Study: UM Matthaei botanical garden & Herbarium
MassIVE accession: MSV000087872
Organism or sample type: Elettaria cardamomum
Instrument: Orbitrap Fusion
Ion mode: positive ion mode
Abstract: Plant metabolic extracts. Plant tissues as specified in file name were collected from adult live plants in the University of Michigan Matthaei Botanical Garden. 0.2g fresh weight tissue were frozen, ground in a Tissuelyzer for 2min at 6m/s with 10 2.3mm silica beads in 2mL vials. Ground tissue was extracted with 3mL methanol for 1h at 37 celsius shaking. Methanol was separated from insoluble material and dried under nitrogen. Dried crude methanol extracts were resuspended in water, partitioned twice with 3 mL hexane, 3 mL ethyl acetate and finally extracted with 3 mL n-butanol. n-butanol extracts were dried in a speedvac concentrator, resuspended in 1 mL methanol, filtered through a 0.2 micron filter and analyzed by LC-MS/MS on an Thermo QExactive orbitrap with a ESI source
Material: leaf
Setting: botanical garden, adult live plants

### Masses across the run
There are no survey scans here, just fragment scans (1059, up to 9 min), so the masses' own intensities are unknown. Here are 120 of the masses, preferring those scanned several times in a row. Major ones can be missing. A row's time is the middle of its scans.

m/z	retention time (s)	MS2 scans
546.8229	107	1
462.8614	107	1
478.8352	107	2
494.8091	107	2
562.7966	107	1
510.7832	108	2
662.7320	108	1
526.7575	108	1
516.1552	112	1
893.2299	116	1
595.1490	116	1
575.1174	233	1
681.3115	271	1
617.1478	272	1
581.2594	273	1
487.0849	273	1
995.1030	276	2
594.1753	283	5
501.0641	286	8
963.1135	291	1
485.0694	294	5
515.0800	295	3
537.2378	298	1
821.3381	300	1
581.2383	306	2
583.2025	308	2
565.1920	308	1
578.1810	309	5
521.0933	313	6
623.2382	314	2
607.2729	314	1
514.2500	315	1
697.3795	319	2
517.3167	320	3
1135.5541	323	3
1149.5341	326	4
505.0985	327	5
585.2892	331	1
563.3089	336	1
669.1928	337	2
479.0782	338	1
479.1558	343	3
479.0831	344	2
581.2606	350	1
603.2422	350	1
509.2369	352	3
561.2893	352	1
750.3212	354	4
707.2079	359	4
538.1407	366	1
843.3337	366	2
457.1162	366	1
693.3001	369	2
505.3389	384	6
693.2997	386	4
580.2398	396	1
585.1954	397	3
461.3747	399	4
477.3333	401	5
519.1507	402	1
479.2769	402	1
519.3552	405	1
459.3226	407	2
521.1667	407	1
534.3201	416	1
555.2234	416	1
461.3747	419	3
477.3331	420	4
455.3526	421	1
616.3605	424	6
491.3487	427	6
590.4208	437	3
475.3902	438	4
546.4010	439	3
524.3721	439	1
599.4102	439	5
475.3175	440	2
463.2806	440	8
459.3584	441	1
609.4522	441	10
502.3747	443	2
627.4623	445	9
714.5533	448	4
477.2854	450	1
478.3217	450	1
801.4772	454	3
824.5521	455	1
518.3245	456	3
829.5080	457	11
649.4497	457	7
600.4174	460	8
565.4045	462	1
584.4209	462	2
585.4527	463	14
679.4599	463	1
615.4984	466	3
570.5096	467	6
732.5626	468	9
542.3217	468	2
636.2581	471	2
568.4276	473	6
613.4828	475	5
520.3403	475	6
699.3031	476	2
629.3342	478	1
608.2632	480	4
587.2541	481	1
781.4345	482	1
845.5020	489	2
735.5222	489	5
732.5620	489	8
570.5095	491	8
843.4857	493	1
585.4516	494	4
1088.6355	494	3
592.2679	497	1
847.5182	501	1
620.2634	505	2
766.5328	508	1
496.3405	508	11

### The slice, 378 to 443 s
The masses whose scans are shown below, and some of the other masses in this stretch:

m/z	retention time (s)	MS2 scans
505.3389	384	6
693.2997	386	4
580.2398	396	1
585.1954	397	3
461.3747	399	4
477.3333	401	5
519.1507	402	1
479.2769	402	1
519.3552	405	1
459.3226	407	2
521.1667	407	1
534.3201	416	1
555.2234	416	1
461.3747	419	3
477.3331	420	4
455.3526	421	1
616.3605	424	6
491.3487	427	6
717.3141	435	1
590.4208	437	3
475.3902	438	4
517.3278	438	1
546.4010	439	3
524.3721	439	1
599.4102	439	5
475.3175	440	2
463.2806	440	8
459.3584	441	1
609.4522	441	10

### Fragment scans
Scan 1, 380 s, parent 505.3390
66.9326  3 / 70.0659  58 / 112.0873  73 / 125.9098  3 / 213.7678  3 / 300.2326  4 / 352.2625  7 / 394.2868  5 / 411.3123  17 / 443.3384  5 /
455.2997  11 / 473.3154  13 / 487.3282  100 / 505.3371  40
Ion formula probably C27H45N4O5+.
Fragment ions: 70.0659: C4H8N+; 112.0873: C5H10N3+; 394.2868: C25H36N3O+; 443.3384: C26H43N4O2+; 455.2997: C26H39N4O3+; 487.3282: C27H43N4O4+; 505.3371: C27H45N4O5+ (precursor)

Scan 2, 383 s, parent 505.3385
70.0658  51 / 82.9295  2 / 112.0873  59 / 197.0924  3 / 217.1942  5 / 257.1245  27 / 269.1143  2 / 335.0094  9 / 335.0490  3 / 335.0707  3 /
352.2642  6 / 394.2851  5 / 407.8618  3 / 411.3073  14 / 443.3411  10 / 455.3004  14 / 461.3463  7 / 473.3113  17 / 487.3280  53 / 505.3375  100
Ion formula probably C27H45N4O5+.
Fragment ions: 70.0658: C4H8N+; 112.0873: C5H10N3+; 197.0924: C9H13N2O3+; 217.1942: C16H25+; 257.1245: C10H17N4O4+; 269.1143: C12H17N2O5+; 352.2642: C24H34NO+; 394.2851: C25H36N3O+; 455.3004: C26H39N4O3+; 473.3113: C26H41N4O4+; 487.3280: C27H43N4O4+; 505.3375: C27H45N4O5+ (precursor)

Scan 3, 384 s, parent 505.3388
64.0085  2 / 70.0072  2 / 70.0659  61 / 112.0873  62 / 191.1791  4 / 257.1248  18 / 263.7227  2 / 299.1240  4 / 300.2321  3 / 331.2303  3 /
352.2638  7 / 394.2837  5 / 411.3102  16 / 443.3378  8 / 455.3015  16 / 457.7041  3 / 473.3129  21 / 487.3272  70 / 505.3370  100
Ion formula probably C27H45N4O5+.
Fragment ions: 70.0659: C4H8N+; 112.0873: C5H10N3+; 191.1791: C14H23+; 257.1248: C10H17N4O4+; 300.2321: C20H30NO+; 352.2638: C24H34NO+; 443.3378: C26H43N4O2+; 455.3015: C26H39N4O3+; 473.3129: C26H41N4O4+; 487.3272: C27H43N4O4+; 505.3370: C27H45N4O5+ (precursor)

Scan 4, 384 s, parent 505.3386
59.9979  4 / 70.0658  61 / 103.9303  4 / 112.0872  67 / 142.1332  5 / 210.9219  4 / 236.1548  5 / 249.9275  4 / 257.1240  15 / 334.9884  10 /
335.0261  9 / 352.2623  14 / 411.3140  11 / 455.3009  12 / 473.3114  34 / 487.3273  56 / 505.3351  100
Mass differences fit H2O to 487.3273, CH4O to 473.3114. Fragments with one fitting formula: 70.0658 C4H8N+. Often a marker: 70.0658 (proline immonium); isomers are possible. Tentative formulas, best first: C27H45N4O5+ 0.41. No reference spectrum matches.

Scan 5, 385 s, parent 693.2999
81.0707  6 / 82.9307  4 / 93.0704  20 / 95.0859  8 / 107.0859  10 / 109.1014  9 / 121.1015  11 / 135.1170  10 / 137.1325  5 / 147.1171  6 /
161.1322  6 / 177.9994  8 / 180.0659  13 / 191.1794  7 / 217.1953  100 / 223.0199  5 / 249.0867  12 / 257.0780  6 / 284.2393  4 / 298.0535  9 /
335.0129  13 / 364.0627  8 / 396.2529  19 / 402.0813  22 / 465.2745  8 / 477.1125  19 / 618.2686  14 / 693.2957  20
Mass differences fit C2H5NO2 to 618.2686. Fragments with one fitting formula: 161.1322 C12H17+, 147.1171 C11H15+, 135.1170 C10H15+, 121.1015 C9H13+, 109.1014 C8H13+, 107.0859 C8H11+, 95.0859 C7H11+, 93.0704 C7H9+, 81.0707 C6H9+. No confident formula. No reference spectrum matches.

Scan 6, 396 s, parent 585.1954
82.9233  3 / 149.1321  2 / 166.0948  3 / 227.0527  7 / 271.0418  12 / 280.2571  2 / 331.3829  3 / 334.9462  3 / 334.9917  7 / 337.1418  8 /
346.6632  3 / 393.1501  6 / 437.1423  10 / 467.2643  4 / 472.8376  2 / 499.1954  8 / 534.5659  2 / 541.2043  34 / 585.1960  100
Likely formula C28H34O12 ([M+Na]+, ion C28H34NaO12+).
Fragment ions: 149.1321: C11H17+; 227.0527: C8H12NaO6+; 271.0418: C9H12NaO8+; 337.1418: C19H22NaO4+; 393.1501: C27H21O3+; 437.1423: C19H26NaO10+; 499.1954: C25H32NaO9+; 541.2043: C27H34NaO10+; 585.1960: C28H34NaO12+ (precursor)

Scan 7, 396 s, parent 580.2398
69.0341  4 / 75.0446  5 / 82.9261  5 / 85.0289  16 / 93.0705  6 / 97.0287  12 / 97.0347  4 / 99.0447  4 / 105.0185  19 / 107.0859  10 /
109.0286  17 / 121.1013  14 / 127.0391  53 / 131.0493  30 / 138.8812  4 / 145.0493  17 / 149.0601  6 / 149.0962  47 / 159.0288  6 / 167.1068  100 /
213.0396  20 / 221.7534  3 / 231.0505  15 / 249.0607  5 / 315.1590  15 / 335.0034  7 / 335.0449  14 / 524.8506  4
Elutes with scan 6, and together they fit one molecule, C28H34O12, as [M+Na]+ there and [M+NH4]+ here. So this ion is probably C28H38NO12+.
Fragment ions: 75.0446: C3H7O2+; 85.0289: C4H5O2+; 93.0705: C7H9+; 97.0287: C5H5O2+; 105.0185: C3H5O4+; 107.0859: C8H11+; 109.0286: C6H5O2+; 121.1013: C9H13+; 127.0391: C6H7O3+; 131.0493: C9H7O+; 145.0493: C6H9O4+; 149.0601: C9H9O2+; 149.0962: C10H13O+; 159.0288: C6H7O5+; 167.1068: C10H15O2+; 213.0396: C9H9O6+; 231.0505: C9H11O7+; 249.0607: C9H13O8+; 315.1590: C19H23O4+

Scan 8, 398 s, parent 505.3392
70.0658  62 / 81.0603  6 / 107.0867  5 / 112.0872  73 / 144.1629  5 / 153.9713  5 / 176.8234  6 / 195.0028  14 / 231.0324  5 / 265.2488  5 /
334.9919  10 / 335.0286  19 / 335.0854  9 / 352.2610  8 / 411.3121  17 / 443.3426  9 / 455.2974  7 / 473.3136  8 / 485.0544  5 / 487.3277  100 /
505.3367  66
Ion formula probably C27H45N4O5+.
Fragment ions: 70.0658: C4H8N+; 112.0872: C5H10N3+; 473.3136: C26H41N4O4+; 487.3277: C27H43N4O4+; 505.3367: C27H45N4O5+ (precursor)

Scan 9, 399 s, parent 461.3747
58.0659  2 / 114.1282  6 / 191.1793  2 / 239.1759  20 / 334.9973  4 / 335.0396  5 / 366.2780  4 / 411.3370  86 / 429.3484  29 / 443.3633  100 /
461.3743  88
Likely formula C28H48N2O3 ([M+H]+, ion C28H49N2O3+).
Fragment ions: 114.1282: C7H16N+; 239.1759: C13H23N2O2+; 366.2780: C25H36NO+; 411.3370: C27H43N2O+; 429.3484: C27H45N2O2+; 443.3633: C28H47N2O2+; 461.3743: C28H49N2O3+ (precursor)

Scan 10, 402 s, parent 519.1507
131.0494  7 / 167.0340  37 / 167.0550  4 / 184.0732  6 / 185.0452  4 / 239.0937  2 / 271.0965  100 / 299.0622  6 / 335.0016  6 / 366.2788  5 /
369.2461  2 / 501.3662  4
Likely formula C25H26O12 ([M+H]+, ion C25H27O12+). Class: Flavonoids.
Fragment ions: 131.0494: C9H7O+; 167.0340: C8H7O4+; 185.0452: C8H9O5+; 271.0965: C16H15O4+; 299.0622: C9H15O11+
Chance of each structure for C25H26O12 [M+H]+: COc1cc(OC2OC(COC(=O)CC(=O)O)C(O)C(O)C2O)cc2c1C(=O)CC(c1ccccc1)O2 (in silico): 15%; not listed: 85%

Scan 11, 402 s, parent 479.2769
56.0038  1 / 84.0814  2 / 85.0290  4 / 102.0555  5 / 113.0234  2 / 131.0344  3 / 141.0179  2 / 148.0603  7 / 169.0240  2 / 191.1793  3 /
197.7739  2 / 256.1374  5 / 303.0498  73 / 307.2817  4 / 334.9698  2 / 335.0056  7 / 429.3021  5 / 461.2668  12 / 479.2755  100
Mass differences fit H2O to 461.2668. Fragments with one fitting formula: 102.0555 C4H8NO2+, 85.0290 C4H5O2+. No confident formula. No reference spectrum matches.

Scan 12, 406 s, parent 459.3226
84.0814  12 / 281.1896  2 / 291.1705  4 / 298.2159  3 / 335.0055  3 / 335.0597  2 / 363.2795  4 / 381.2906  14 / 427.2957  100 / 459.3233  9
Ion formula probably C27H43N2O4+.
Fragment ions: 84.0814: C5H10N+; 291.1705: C16H23N2O3+; 381.2906: C25H37N2O+; 427.2957: C26H39N2O3+; 459.3233: C27H43N2O4+ (precursor)

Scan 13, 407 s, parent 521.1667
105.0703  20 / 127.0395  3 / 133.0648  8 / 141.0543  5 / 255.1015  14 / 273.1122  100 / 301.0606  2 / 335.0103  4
Ion formula probably C25H29O12+.
Fragment ions: 105.0703: C8H9+; 133.0648: C9H9O+; 141.0543: C7H9O3+; 255.1015: C16H15O3+; 273.1122: C16H17O4+

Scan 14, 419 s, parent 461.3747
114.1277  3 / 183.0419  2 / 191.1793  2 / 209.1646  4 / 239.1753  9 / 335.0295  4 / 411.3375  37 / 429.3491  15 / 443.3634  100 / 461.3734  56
Likely formula C28H48N2O3 ([M+H]+, ion C28H49N2O3+).
Fragment ions: 209.1646: C12H21N2O+; 239.1753: C13H23N2O2+; 411.3375: C27H43N2O+; 429.3491: C27H45N2O2+; 443.3634: C28H47N2O2+; 461.3734: C28H49N2O3+ (precursor)

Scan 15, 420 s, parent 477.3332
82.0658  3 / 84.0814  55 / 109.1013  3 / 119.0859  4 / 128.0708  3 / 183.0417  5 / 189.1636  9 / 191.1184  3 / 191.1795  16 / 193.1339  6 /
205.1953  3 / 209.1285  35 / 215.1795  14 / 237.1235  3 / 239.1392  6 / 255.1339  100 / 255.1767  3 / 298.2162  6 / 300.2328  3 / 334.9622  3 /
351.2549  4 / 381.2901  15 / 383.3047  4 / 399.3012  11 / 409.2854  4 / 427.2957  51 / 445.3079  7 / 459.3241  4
Tentative formulas, best first: C27H45N2O5+ 0.70. If right, neutral C27H44N2O5, [M+H]+. If C27H45N2O5+: fragment formulas: 459.3241 C27H43N2O4+, 445.3079 C26H41N2O4+, 427.2957 C26H39N2O3+, 399.3012 C25H39N2O2+, 383.3047 C25H39N2O+, 381.2901 C25H37N2O+, 351.2549 C21H35O4+, 298.2162 C20H28NO+, 255.1339 C12H19N2O4+, 239.1392 C12H19N2O3+, 215.1795 C16H23+, 209.1285 C11H17N2O2+, 193.1339 C11H17N2O+, 191.1795 C14H23+, 189.1636 C14H21+, 119.0859 C9H11+, 84.0814 C5H10N+. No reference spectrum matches.

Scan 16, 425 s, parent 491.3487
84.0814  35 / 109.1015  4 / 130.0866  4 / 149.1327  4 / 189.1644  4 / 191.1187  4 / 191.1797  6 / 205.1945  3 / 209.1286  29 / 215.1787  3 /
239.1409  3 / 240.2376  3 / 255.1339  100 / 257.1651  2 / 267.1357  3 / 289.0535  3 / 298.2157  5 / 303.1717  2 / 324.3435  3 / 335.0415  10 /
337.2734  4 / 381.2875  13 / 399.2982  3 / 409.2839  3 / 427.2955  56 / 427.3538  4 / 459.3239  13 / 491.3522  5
Ion formula probably C28H47N2O5+.
Fragment ions: 84.0814: C5H10N+; 130.0866: C6H12NO2+; 191.1797: C14H23+; 209.1286: C11H17N2O2+; 255.1339: C12H19N2O4+; 298.2157: C20H28NO+; 337.2734: C21H37O3+; 381.2875: C22H39NO4+•; 427.2955: C26H39N2O3+; 459.3239: C27H43N2O4+; 491.3522: C28H47N2O5+ (precursor)

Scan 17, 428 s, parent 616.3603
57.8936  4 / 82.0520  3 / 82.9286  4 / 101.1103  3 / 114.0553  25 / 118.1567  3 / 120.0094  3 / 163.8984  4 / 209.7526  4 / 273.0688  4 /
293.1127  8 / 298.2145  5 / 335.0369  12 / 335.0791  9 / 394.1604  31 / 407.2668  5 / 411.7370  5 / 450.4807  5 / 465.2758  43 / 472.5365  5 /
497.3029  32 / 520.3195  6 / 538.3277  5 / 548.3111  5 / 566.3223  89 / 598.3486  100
Ion formula probably C36H51NNaO6+. Another ion of the same compound would help confirm this.
Fragment ions: 114.0553: C5H8NO2+; 298.2145: C18H29NNaO+; 465.2758: C31H38NaO2+; 497.3029: C32H42NaO3+; 538.3277: C34H45NNaO3+; 598.3486: C36H49NNaO5+

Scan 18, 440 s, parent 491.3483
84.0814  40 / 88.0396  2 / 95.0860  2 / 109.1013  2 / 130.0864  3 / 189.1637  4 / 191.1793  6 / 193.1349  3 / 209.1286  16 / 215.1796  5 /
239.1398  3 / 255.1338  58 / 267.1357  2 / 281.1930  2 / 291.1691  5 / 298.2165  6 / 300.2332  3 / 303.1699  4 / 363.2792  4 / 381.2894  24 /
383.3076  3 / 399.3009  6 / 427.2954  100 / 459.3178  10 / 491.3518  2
Ion formula probably C28H47N2O5+.
Fragment ions: 84.0814: C5H10N+; 189.1637: C14H21+; 191.1793: C14H23+; 209.1286: C11H17N2O2+; 215.1796: C16H23+; 255.1338: C12H19N2O4+; 291.1691: C16H23N2O3+; 298.2165: C20H28NO+; 303.1699: C17H23N2O3+; 363.2792: C25H35N2+; 381.2894: C25H37N2O+; 399.3009: C25H39N2O2+; 427.2954: C26H39N2O3+; 491.3518: C28H47N2O5+ (precursor)

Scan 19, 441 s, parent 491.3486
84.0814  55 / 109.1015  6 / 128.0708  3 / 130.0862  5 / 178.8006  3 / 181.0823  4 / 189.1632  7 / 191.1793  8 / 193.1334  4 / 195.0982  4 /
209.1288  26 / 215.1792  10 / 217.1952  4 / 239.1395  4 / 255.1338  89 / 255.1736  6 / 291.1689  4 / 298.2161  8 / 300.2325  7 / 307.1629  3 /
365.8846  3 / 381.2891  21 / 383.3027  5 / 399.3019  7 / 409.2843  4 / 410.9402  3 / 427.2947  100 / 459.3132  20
Ion formula probably C28H47N2O5+.
Fragment ions: 84.0814: C5H10N+; 109.1015: C8H13+; 130.0862: C6H12NO2+; 181.0823: C5H13N2O5+; 189.1632: C14H21+; 191.1793: C14H23+; 193.1334: C11H17N2O+; 195.0982: C6H15N2O5+; 209.1288: C11H17N2O2+; 215.1792: C16H23+; 217.1952: C16H25+; 239.1395: C12H19N2O3+; 255.1338: C12H19N2O4+; 255.1736: C18H23O+; 298.2161: C20H28NO+; 300.2325: C20H30NO+; 381.2891: C25H37N2O+; 399.3019: C25H39N2O2+; 427.2947: C26H39N2O3+

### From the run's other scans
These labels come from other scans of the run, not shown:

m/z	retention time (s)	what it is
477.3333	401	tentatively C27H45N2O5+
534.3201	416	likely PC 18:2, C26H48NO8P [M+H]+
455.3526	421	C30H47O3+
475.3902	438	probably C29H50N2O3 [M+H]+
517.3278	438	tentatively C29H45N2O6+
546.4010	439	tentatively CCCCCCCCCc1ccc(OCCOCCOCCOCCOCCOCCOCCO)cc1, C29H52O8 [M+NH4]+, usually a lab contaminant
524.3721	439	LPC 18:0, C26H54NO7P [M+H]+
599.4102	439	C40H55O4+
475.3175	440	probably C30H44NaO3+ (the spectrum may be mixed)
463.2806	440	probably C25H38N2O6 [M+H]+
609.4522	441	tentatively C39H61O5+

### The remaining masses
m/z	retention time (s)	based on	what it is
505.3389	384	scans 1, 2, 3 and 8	tentatively C27H45N4O5+
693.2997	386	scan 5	unassigned
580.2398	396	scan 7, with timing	probably [M+NH4]+ of the molecule that gives 585.1954 (C28H34O12)
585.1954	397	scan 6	probably C28H34O12 [M+Na]+
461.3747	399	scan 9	probably C28H48N2O3 [M+H]+
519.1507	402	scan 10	probably C25H26O12 [M+H]+
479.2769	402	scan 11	unassigned
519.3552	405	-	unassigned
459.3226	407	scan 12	tentatively C27H43N2O4+
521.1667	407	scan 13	tentatively C25H29O12+
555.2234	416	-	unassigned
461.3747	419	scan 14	probably C28H48N2O3 [M+H]+
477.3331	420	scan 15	unassigned
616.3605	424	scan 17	tentatively C36H51NNaO6+
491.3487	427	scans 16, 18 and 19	tentatively C28H47N2O5+
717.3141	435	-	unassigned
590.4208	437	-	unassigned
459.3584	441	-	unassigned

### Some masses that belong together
- At 397 s, 2 masses probably come from one molecule, C28H34O12: 585.1954 [M+Na]+ and 580.2398 [M+NH4]+.